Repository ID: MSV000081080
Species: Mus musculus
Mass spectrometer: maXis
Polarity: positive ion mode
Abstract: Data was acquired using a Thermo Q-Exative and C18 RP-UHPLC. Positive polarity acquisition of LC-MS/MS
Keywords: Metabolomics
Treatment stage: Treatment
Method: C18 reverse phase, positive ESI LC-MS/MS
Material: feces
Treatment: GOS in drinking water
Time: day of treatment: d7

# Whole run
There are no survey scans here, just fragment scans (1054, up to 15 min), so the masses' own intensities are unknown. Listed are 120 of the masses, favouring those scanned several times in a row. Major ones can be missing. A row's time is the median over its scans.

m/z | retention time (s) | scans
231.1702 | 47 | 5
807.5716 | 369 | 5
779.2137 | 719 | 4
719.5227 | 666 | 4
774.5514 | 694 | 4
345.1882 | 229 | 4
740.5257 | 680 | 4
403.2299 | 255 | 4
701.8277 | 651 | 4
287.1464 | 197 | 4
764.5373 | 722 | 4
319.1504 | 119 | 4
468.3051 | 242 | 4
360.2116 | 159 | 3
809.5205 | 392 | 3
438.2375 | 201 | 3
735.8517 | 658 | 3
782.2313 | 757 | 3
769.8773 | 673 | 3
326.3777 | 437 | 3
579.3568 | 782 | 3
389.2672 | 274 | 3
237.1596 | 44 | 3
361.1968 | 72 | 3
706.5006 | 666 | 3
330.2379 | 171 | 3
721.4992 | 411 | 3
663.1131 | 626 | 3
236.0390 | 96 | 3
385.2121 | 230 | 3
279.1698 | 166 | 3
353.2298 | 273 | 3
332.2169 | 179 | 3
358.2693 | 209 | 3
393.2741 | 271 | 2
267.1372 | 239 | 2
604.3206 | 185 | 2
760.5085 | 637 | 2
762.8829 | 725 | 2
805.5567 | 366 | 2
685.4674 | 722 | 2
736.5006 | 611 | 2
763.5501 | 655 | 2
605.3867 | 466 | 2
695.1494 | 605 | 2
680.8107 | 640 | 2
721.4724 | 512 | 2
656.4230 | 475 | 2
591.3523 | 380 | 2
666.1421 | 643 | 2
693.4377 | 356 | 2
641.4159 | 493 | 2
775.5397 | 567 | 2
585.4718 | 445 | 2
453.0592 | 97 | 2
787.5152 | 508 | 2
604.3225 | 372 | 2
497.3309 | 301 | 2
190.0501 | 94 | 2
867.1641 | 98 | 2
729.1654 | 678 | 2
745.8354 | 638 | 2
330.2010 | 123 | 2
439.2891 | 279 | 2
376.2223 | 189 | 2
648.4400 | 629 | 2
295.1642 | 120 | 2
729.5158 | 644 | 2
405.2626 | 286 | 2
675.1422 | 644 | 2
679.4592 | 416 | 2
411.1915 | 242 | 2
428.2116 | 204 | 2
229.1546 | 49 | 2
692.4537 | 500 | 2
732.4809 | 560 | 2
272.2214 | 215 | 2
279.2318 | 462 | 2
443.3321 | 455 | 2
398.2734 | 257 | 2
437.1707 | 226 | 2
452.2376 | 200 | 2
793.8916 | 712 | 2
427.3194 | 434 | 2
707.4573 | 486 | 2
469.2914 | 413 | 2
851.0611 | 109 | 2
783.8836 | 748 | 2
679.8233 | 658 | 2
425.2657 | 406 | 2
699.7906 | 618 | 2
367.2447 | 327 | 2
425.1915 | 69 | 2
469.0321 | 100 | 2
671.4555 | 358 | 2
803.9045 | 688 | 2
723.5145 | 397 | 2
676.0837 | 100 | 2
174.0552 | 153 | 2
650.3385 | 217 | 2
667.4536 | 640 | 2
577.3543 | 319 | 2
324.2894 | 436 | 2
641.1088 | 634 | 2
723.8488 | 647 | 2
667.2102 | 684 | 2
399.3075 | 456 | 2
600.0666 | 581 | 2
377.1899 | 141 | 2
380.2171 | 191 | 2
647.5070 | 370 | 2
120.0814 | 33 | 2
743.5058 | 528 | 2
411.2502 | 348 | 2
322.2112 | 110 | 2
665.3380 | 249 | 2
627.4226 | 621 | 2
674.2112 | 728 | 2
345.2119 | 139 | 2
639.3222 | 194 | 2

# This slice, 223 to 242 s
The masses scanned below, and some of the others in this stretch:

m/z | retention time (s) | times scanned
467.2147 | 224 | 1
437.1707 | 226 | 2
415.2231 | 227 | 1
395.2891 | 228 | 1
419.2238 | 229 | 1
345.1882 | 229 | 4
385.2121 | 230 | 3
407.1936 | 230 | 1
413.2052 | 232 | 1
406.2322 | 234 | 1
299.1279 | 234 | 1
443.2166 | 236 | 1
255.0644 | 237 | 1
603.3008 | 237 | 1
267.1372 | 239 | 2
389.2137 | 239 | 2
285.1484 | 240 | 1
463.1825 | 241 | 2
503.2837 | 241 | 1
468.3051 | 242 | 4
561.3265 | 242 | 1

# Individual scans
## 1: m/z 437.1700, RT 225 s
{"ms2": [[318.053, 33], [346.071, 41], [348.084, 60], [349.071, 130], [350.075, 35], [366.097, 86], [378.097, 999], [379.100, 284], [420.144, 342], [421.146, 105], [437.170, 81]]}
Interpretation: Losses from the precursor: NH3 to 420.144, C3H9N to 378.097. Candidate ion formulas, none certain: C24H25N2O6+, score 0.87; C16H29N4O8S+, score 0.11. If C24H25N2O6+: fragments: 420.144 C24H22NO6+, 378.097 C21H16NO6+, 366.097 C20H16NO6+, 349.071 C20H13O6+, 348.084 C20H14NO5+.

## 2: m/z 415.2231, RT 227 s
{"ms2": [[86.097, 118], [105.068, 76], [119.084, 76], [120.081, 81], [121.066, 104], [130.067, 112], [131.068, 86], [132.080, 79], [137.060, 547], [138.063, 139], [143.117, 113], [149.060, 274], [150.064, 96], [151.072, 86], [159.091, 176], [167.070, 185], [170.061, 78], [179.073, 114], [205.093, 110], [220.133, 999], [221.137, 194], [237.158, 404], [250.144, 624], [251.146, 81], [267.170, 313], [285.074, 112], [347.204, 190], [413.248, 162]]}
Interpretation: Ion C23H31N2O5+, likely [M+H]+ of C23H30N2O5; structure open. (p = 0.94).
Possible structures for C23H30N2O5 [M+H]+ (probability):
- COc1cc(CCC(=O)NCCCCNC(=O)CCc2ccc(O)cc2)ccc1O (in silico) (0.19)
- something else (0.81)
Fragment ions:
- 120.081 C8H10N+
- 132.080 C9H10N+
- 137.060 C8H9O2+
- 143.117 C7H15N2O+
- 149.060 C9H9O2+
- 151.072 C4H11N2O4+
- 159.091 C10H11N2+
- 167.070 C9H11O3+
- 179.073 C13H9N+•
- 220.133 C13H18NO2+
- 237.158 C13H21N2O2+
- 250.144 C14H20NO3+
- 267.170 C14H23N2O3+
- 285.074 C16H13O5+

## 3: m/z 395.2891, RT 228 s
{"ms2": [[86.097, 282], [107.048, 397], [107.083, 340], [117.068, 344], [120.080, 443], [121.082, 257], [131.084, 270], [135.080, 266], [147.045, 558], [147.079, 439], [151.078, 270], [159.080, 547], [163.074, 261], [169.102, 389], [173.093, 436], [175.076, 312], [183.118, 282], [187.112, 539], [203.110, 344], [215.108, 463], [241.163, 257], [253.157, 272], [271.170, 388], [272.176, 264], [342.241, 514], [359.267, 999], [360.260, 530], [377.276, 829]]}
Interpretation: Ion formula probably C22H39N2O4+. This scan alone may not settle the call.

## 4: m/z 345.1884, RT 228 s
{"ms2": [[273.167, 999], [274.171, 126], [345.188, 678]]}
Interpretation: Ion C15H30NaO7+, likely [M+Na]+ of C15H30O7; structure open. (p = 0.98).
Possible structures for C15H30O7 [M+Na]+ (probability):
- CC(O)COC(C)COC(C)COC(C)COCCC(=O)O (0.22)
- CC(O)COC(C)COC(C)COC(C)COC(C)C(=O)O (in silico) (0.12)
- CCCCOCCOCCOCCOCCOCCC(=O)O (0.07)
- something else (0.59)
Fragment ions:
- 273.167 C12H26NaO5+
- 345.188 precursor

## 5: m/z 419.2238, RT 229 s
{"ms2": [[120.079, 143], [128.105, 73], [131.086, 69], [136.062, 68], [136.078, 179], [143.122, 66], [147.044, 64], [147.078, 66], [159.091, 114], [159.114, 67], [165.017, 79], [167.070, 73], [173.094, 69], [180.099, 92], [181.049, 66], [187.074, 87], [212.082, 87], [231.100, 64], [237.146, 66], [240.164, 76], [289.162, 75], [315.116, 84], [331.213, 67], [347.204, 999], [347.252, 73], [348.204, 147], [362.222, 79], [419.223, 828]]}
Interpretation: Fragments with one fitting formula: 159.091 C10H11N2+, 131.086 C10H11+.

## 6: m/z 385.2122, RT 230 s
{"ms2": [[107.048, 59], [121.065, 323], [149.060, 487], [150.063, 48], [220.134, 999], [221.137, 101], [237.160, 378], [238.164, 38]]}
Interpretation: Ion formula C22H29N2O4+; adduct and structure open. (p = 0.99).
Fragment ions:
- 107.048 C7H7O+
- 121.065 C8H9O+
- 149.060 C9H9O2+
- 220.134 C13H18NO2+
- 237.160 C13H21N2O2+

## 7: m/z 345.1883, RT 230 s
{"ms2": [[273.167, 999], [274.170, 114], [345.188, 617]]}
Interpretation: Ion C15H30NaO7+, likely [M+Na]+ of C15H30O7; structure open. (p = 0.98).
Possible structures for C15H30O7 [M+Na]+ (probability):
- CC(O)COC(C)COC(C)COC(C)COCCC(=O)O (0.22)
- CC(O)COC(C)COC(C)COC(C)COC(C)C(=O)O (in silico) (0.12)
- CCCCOCCOCCOCCOCCOCCC(=O)O (0.07)
- something else (0.59)

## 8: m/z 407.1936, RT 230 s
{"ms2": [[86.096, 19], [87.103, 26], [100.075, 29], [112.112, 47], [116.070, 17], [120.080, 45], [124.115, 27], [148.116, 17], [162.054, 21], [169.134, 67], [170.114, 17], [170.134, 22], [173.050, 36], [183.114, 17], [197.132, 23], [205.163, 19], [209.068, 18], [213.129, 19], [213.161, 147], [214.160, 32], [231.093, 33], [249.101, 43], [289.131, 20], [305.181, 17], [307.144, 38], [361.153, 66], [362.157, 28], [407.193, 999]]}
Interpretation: Ion formula probably C22H28N2NaO4+. This scan alone may not settle the call. (p = 0.76).
Fragment ions:
- 86.096 C5H12N+
- 100.075 C5H10NO+
- 112.112 C7H14N+
- 116.070 C5H10NO2+
- 120.080 C8H10N+
- 162.054 C9H8NO2+
- 170.114 C7H17NNaO2+
- 197.132 C15H17+
- 209.068 C11H10N2NaO+
- 249.101 C16H13N2O+
- 289.131 C17H18N2NaO+
- 307.144 C19H19N2O2+
- 361.153 C20H22N2NaO3+
- 407.193 precursor

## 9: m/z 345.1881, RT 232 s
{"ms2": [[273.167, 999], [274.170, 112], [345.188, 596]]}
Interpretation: Ion C15H30NaO7+, likely [M+Na]+ of C15H30O7; structure open. (p = 0.98).
Possible structures for C15H30O7 [M+Na]+ (probability):
- CC(O)COC(C)COC(C)COC(C)COCCC(=O)O (0.22)
- CC(O)COC(C)COC(C)COC(C)COC(C)C(=O)O (in silico) (0.12)
- CCCCOCCOCCOCCOCCOCCC(=O)O (0.07)
- something else (0.59)
Fragment ions:
- 273.167 C12H26NaO5+
- 345.188 precursor

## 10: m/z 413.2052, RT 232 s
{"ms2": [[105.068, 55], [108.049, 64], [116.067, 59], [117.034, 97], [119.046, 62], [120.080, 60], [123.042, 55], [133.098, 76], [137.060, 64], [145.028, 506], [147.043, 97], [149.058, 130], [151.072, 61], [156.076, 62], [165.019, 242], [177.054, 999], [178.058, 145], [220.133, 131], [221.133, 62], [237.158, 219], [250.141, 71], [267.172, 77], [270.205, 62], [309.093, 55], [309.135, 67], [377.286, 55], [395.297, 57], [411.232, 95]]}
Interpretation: Ion C23H29N2O5+, likely [M+H]+ of C23H28N2O5; structure open. (p = 0.78).
Possible structures for C23H28N2O5 [M+H]+ (probability):
- COc1cc(C=CC(=O)NCCCCNC(=O)CCc2ccc(O)cc2)ccc1O (in silico) (0.11)
- something else (0.89)
Fragment ions:
- 120.080 C8H10N+
- 137.060 C8H9O2+
- 145.028 C9H5O2+
- 147.043 C9H7O2+
- 165.019 C8H5O4+
- 177.054 C10H9O3+
- 220.133 C13H18NO2+
- 221.133 C17H17+
- 237.158 C13H21N2O2+
- 267.172 C19H23O+

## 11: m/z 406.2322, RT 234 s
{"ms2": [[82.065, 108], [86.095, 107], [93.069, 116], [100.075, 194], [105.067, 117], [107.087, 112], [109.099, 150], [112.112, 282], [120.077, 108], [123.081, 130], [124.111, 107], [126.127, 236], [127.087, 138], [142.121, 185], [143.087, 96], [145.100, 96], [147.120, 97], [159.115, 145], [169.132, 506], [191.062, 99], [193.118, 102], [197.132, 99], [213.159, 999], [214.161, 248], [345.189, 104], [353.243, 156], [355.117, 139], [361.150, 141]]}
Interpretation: Ion formula probably C21H32N3O5+. (p = 0.53).
Fragment ions:
- 82.065 C5H8N+
- 93.069 C7H9+
- 100.075 C5H10NO+
- 112.112 C7H14N+
- 120.077 C3H10N3O2+
- 123.081 C8H11O+
- 124.111 C8H14N+
- 126.127 C8H16N+
- 127.087 C6H11N2O+
- 145.100 C11H13+
- 169.132 C9H17N2O+
- 193.118 C7H17N2O4+
- 197.132 C15H17+
- 213.159 C11H21N2O2+

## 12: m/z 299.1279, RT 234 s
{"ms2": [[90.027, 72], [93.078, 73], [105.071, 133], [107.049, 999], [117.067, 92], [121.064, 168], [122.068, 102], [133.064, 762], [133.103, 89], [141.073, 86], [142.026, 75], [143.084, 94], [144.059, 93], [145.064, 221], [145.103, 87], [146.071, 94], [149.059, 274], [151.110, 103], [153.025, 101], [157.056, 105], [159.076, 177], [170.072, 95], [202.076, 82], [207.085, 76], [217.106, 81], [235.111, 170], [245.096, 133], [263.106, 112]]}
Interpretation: Ion formula C18H19O4+; adduct and structure open. (p = 0.99).
Possible structures for C18H18O4 [M+H]+ (probability):
- Enterolactone, O=C1OCC(Cc2cccc(O)c2)C1Cc1cccc(O)c1 (0.24)
- 3,4-bis[(4-hydroxyphenyl)methyl]oxolan-2-one, O=C1OCC(Cc2ccc(O)cc2)C1Cc1ccc(O)cc1 (0.07)
- something else (0.69)
Fragment ions:
- 107.049 C7H7O+
- 121.064 C8H9O+
- 133.064 C9H9O+
- 145.064 C10H9O+
- 149.059 C9H9O2+
- 235.111 C17H15O+
- 245.096 C18H13O+
- 263.106 C18H15O2+

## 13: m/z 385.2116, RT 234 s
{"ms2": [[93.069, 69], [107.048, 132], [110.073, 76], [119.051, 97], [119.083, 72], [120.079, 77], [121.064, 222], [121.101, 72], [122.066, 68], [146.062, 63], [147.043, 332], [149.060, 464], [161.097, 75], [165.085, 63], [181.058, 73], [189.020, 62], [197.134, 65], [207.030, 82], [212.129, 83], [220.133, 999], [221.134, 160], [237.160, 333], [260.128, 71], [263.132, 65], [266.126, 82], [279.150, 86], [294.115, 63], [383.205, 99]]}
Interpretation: Ion formula probably C22H29N2O4+. (p = 0.84).
Fragment ions:
- 93.069 C7H9+
- 107.048 C7H7O+
- 121.064 C8H9O+
- 121.101 C9H13+
- 147.043 C9H7O2+
- 149.060 C9H9O2+
- 220.133 C13H18NO2+
- 237.160 C13H21N2O2+
- 260.128 C15H18NO3+

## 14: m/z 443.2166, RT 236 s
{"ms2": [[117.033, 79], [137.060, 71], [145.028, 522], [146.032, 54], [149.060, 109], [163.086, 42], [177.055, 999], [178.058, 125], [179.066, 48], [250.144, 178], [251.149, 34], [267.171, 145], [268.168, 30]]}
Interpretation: Ion formula C24H31N2O6+; adduct and structure open. (p = 0.95).
Fragment ions:
- 117.033 C8H5O+
- 137.060 C8H9O2+
- 145.028 C9H5O2+
- 149.060 C9H9O2+
- 163.086 C9H11N2O+
- 177.055 C10H9O3+
- 179.066 C5H11N2O5+
- 250.144 C14H20NO3+
- 267.171 C14H23N2O3+

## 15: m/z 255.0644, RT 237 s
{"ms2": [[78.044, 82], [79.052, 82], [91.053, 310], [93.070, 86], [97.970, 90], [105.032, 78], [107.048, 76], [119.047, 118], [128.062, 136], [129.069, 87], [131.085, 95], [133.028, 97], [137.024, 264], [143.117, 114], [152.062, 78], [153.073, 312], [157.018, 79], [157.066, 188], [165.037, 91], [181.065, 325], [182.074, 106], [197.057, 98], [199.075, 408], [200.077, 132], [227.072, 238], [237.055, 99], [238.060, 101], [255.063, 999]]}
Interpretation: Tentatively Daidzein, O=c1c(-c2ccc(O)cc2)coc2cc(O)ccc12 (C15H10O4, [M+H]+).

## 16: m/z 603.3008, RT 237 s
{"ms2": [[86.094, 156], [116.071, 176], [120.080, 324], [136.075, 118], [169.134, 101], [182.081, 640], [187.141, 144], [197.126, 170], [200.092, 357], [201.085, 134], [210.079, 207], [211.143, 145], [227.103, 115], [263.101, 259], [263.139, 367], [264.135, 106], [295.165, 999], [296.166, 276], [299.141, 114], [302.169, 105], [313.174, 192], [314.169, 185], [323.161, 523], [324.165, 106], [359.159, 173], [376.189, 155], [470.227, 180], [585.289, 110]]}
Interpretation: Ion C30H43N4O9+, likely [M+H]+ of C30H42N4O9; structure open. (p = 0.85). Class: Carboxylic acids and derivatives. This scan alone may not settle the call.
Fragment ions:
- 116.071 C5H10NO2+
- 120.080 C8H10N+
- 136.075 C8H10NO+
- 169.134 C9H17N2O+
- 182.081 C9H12NO3+
- 201.085 C8H13N2O4+
- 211.143 C11H19N2O2+
- 227.103 C10H15N2O4+
- 263.101 C13H15N2O4+
- 263.139 C14H19N2O3+
- 295.165 C15H23N2O4+
- 299.141 C22H19O+
- 302.169 C13H24N3O5+
- 313.174 C15H25N2O5+
- 314.169 C14H24N3O5+
- 323.161 C16H23N2O5+
- 359.159 C19H23N2O5+
- 376.189 C24H26NO3+
- 470.227 C25H32N3O6+
- 585.289 C30H41N4O8+

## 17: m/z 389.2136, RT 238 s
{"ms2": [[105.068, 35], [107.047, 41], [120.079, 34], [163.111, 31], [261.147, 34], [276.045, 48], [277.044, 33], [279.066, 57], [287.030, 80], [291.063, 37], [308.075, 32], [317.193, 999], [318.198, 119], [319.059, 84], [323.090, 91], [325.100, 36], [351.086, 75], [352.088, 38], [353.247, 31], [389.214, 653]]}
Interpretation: Ion C17H34NaO8+, likely [M+Na]+ of C17H34O8; structure open. (p = 0.78).
Possible structures for C17H34O8 [M+Na]+ (probability):
- CCCCOCCOCCOCCOCCOCCOCCC(=O)O (0.28)
- something else (0.72)
Fragment ions:
- 107.047 C5H8NaO+
- 389.214 precursor

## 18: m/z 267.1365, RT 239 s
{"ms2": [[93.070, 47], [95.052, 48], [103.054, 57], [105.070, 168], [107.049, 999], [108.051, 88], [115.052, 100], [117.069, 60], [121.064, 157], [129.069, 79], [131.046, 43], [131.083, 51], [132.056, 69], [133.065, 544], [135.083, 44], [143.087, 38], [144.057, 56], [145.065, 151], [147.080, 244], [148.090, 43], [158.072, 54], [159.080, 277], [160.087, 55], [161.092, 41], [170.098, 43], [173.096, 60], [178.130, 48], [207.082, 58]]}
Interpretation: Ion C18H19O2+, likely [M+H]+ of C18H18O2; structure open. (p = 0.74).
Possible structures for C18H18O2 [M+H]+ (probability):
- 4b,5,6,10b,11,12-hexahydrochrysene-2,8-diol, Oc1ccc2c(c1)CCC1c3ccc(O)cc3CCC21 (0.08)
- Oc1ccc2c(c1)CCC1(C2)Cc2ccc(O)cc2C1 (0.05)
- Oc1ccc2c(c1)CC1(CC2)Cc2ccc(O)cc2C1 (0.04)
- something else (0.83)
Fragment ions:
- 93.070 C7H9+
- 103.054 C8H7+
- 105.070 C8H9+
- 107.049 C7H7O+
- 117.069 C9H9+
- 121.064 C8H9O+
- 129.069 C10H9+
- 133.065 C9H9O+
- 145.065 C10H9O+
- 147.080 C10H11O+
- 159.080 C11H11O+
- 173.096 C12H13O+

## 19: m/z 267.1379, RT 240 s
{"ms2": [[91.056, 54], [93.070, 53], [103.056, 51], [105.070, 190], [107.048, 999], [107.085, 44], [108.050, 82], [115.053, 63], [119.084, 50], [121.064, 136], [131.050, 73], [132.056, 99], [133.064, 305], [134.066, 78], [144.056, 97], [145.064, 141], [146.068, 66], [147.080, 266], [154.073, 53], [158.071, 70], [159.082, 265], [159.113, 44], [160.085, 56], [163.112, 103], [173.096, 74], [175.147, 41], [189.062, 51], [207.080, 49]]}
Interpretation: Ion formula C18H19O2+; adduct and structure open. (p = 0.96).
Fragment ions:
- 93.070 C7H9+
- 105.070 C8H9+
- 107.048 C7H7O+
- 107.085 C8H11+
- 115.053 C9H7+
- 121.064 C8H9O+
- 131.050 C9H7O+
- 133.064 C9H9O+
- 145.064 C10H9O+
- 147.080 C10H11O+
- 163.112 C11H15O+
- 173.096 C12H13O+
- 207.080 C15H11O+

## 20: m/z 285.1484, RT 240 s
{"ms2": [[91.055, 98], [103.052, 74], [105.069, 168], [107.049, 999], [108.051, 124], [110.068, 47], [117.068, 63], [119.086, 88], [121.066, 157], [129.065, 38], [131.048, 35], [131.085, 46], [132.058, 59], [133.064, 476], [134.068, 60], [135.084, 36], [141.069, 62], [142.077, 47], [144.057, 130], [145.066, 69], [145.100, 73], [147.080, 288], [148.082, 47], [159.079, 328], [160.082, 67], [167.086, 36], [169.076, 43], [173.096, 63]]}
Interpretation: Ion formula C18H21O3+; adduct and structure open. (p = 1.00).
Fragment ions:
- 107.049 C7H7O+
- 119.086 C9H11+
- 131.085 C10H11+
- 133.064 C9H9O+
- 141.069 C11H9+
- 144.057 C10H8O+•
- 145.100 C11H13+
- 147.080 C10H11O+
- 159.079 C11H11O+
- 173.096 C12H13O+

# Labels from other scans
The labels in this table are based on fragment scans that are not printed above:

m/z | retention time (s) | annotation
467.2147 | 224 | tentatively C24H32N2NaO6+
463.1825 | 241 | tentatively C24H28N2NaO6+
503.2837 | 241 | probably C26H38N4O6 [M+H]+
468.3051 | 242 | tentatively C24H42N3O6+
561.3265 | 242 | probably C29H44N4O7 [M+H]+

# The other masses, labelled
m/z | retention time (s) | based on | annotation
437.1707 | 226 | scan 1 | no label
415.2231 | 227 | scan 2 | probably C23H30N2O5 [M+H]+
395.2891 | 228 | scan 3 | tentatively C22H39N2O4+
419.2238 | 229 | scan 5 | no label
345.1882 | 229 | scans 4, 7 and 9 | probably C15H30O7 [M+Na]+
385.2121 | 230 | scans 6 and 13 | C22H29N2O4+
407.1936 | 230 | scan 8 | tentatively C22H28N2NaO4+
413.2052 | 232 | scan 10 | probably C23H28N2O5 [M+H]+
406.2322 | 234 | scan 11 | tentatively C21H32N3O5+
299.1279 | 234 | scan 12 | C18H19O4+
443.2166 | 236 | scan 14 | C24H31N2O6+
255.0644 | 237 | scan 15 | tentatively Daidzein, C15H10O4 [M+H]+
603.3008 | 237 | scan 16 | probably C30H42N4O9 [M+H]+
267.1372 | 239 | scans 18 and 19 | probably C18H18O2 [M+H]+
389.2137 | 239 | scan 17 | probably C17H34O8 [M+Na]+
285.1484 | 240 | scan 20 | C18H21O3+